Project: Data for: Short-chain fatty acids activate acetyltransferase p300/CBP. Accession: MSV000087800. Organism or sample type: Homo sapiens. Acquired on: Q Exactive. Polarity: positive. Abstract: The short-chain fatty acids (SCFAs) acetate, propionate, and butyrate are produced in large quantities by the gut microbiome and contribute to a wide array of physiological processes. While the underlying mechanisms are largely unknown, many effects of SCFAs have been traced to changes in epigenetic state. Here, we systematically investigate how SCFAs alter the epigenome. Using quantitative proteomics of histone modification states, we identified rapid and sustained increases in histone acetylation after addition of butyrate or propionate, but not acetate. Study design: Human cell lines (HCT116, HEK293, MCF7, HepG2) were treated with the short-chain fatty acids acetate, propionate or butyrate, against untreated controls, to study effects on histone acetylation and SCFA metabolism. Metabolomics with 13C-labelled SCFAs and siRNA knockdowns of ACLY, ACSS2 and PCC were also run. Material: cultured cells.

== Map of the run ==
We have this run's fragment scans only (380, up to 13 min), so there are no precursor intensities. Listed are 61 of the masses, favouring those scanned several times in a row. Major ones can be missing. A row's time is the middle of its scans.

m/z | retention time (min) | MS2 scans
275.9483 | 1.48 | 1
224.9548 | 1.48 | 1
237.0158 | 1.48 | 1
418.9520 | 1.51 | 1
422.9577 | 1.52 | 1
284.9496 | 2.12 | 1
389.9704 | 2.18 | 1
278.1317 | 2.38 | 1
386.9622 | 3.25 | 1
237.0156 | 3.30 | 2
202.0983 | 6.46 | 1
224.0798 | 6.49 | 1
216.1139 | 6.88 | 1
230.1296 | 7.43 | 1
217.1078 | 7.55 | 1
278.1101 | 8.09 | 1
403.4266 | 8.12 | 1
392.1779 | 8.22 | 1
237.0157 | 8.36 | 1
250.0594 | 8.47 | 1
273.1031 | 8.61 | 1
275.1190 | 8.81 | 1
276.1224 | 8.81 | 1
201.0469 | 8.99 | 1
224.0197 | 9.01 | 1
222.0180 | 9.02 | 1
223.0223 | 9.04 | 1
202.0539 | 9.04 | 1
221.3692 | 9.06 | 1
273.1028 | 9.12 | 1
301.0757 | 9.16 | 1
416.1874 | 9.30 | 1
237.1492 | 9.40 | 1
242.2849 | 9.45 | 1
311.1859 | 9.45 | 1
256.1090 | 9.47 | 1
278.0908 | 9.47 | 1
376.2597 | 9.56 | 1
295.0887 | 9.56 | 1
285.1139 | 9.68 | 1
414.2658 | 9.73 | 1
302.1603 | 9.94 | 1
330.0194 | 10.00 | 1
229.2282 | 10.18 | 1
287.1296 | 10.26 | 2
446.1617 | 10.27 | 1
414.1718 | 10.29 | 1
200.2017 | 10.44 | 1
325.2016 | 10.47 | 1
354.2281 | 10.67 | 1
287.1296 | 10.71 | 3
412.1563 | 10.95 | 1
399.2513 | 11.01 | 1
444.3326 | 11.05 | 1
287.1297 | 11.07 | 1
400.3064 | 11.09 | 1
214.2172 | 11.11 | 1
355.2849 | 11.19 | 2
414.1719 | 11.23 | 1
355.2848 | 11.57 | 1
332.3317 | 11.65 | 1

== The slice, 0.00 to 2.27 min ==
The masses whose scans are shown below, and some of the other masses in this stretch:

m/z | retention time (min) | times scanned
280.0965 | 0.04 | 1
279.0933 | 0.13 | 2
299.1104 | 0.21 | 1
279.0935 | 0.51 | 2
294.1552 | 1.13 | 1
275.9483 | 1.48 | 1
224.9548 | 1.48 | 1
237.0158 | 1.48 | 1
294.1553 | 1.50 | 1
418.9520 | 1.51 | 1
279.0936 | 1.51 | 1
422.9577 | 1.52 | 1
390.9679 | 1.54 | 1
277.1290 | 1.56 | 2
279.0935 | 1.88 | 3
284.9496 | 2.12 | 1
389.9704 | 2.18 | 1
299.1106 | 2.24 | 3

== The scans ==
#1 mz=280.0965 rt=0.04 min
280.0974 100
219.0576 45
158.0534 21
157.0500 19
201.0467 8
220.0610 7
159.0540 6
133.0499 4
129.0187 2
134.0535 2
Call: Tentative composition C18H16OP+. What was isolated is the M+1 isotope of that ion.

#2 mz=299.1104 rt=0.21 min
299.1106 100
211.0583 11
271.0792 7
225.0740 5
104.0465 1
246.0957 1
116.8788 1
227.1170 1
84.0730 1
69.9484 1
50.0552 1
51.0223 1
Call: [M+Na]+ of C12H20O7, probably Triethyl citrate, CCOC(=O)CC(O)(CC(=O)OCC)C(=O)OCC. Class: Carboxylic acids and derivatives.
Peak formulas, by exact mass: 51.0223 C4H3+; 211.0583 C8H12NaO5+; 225.0740 C9H14NaO5+; 271.0792 C10H16NaO7+; 299.1106 C12H20NaO7+ precursor
Possible structures for C12H20O7 [M+Na]+ (probability): Triethyl citrate, CCOC(=O)CC(O)(CC(=O)OCC)C(=O)OCC (90%); not listed (10%)

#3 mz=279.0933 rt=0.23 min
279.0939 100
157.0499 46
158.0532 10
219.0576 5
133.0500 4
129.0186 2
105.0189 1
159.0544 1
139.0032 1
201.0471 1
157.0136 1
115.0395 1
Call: Tentative composition C18H16OP+.

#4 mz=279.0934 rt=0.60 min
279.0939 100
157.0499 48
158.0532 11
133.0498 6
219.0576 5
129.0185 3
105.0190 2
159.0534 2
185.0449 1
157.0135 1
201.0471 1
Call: Tentative composition C18H16OP+.

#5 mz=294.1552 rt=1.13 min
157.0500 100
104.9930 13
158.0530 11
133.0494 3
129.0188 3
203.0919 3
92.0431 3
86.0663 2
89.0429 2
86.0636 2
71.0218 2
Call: [M+NH4]+ of C12H20O7, probably Triethyl citrate, CCOC(=O)CC(O)(CC(=O)OCC)C(=O)OCC. Class: Carboxylic acids and derivatives.
Possible structures for C12H20O7 [M+NH4]+ (probability): Triethyl citrate, CCOC(=O)CC(O)(CC(=O)OCC)C(=O)OCC (86%); not listed (14%)

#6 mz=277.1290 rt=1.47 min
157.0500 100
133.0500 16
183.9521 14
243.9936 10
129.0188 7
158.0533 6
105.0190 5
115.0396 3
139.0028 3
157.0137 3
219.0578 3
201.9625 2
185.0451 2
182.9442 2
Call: Likely Triethyl citrate, CCOC(=O)CC(O)(CC(=O)OCC)C(=O)OCC or a close isomer (C12H20O7, [M+H]+).
Peak formulas, by exact mass: 105.0190 C3H5O4+
Possible structures for C12H20O7 [M+H]+ (probability): Triethyl citrate, CCOC(=O)CC(O)(CC(=O)OCC)C(=O)OCC (37%); not listed (63%)

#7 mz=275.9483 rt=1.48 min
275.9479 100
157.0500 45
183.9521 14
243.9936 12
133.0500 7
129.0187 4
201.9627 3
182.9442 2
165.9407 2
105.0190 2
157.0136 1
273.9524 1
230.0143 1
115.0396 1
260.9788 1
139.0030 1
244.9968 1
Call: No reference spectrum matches. No formula scored well.

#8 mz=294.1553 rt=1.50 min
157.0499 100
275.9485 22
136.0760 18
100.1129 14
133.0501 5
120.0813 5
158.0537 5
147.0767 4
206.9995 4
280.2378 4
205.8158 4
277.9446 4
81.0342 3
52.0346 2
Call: [M+NH4]+ of C12H20O7, probably Triethyl citrate, CCOC(=O)CC(O)(CC(=O)OCC)C(=O)OCC.
Possible structures for C12H20O7 [M+NH4]+ (probability): Triethyl citrate, CCOC(=O)CC(O)(CC(=O)OCC)C(=O)OCC (70%); not listed (30%)

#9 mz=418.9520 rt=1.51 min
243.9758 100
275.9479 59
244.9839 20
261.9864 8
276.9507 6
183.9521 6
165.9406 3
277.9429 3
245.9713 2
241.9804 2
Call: Likely inorganic or metal-containing ion.

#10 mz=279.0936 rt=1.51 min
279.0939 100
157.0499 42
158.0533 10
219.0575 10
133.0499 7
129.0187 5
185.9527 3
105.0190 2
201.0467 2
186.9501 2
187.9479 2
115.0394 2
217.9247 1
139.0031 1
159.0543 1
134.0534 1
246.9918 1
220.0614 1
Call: Tentative composition C18H16OP+.

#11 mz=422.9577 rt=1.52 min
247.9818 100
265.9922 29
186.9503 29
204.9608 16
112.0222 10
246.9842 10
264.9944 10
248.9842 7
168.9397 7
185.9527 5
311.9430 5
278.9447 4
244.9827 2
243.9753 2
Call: Likely inorganic or metal-containing ion.

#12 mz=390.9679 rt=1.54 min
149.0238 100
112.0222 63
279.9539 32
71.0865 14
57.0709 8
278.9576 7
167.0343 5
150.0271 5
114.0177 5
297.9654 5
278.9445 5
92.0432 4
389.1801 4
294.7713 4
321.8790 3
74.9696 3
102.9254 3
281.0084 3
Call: Likely inorganic or metal-containing ion. This scan alone may not settle the call.

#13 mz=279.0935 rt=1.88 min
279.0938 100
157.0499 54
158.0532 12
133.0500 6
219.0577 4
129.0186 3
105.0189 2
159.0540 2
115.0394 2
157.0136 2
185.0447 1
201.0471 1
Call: Tentative composition C18H16OP+.

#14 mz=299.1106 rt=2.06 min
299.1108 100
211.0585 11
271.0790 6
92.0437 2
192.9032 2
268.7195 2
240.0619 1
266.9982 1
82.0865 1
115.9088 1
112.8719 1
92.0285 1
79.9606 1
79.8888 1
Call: [M+Na]+ of C12H20O7, probably Triethyl citrate, CCOC(=O)CC(O)(CC(=O)OCC)C(=O)OCC. Class: Carboxylic acids and derivatives.
Peak formulas, by exact mass: 211.0585 C8H12NaO5+; 271.0790 C10H16NaO7+; 299.1108 C12H20NaO7+ precursor
Possible structures for C12H20O7 [M+Na]+ (probability): Triethyl citrate, CCOC(=O)CC(O)(CC(=O)OCC)C(=O)OCC (71%); not listed (29%)

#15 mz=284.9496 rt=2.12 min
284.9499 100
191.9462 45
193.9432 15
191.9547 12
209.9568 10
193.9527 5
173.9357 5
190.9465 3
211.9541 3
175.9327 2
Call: Likely inorganic or metal-containing ion.

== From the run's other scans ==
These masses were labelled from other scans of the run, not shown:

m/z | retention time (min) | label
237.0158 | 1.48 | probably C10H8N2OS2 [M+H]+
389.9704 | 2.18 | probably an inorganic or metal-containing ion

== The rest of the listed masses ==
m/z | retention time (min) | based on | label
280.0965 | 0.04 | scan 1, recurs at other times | perhaps an isotope peak of C18H16OP+ (perhaps background, or a peak's tail)
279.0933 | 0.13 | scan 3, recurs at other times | tentatively C18H16OP+ (perhaps background, or a peak's tail)
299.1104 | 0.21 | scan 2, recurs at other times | likely Triethyl citrate, C12H20O7 [M+Na]+, usually a lab contaminant (perhaps background, or a peak's tail)
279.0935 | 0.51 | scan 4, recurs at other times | tentatively C18H16OP+ (perhaps background, or a peak's tail)
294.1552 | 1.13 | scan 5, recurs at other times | likely Triethyl citrate, C12H20O7 [M+NH4]+, usually a lab contaminant (perhaps background, or a peak's tail)
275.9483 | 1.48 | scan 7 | unassigned
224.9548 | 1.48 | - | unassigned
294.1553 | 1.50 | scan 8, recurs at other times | likely Triethyl citrate, C12H20O7 [M+NH4]+, usually a lab contaminant (perhaps background, or a peak's tail)
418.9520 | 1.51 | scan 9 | probably an inorganic or metal-containing ion
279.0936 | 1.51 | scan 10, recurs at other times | tentatively C18H16OP+ (perhaps background, or a peak's tail)
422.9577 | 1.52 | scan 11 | probably an inorganic or metal-containing ion
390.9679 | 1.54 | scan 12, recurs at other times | probably an inorganic or metal-containing ion (perhaps background, or a peak's tail)
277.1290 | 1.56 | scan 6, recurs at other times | likely Triethyl citrate or an isomer, C12H20O7 [M+H]+, usually a lab contaminant (perhaps background, or a peak's tail)
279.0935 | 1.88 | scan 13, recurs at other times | tentatively C18H16OP+ (perhaps background, or a peak's tail)
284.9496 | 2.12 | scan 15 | probably an inorganic or metal-containing ion
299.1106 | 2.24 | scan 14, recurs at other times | likely Triethyl citrate, C12H20O7 [M+Na]+, usually a lab contaminant (perhaps background, or a peak's tail)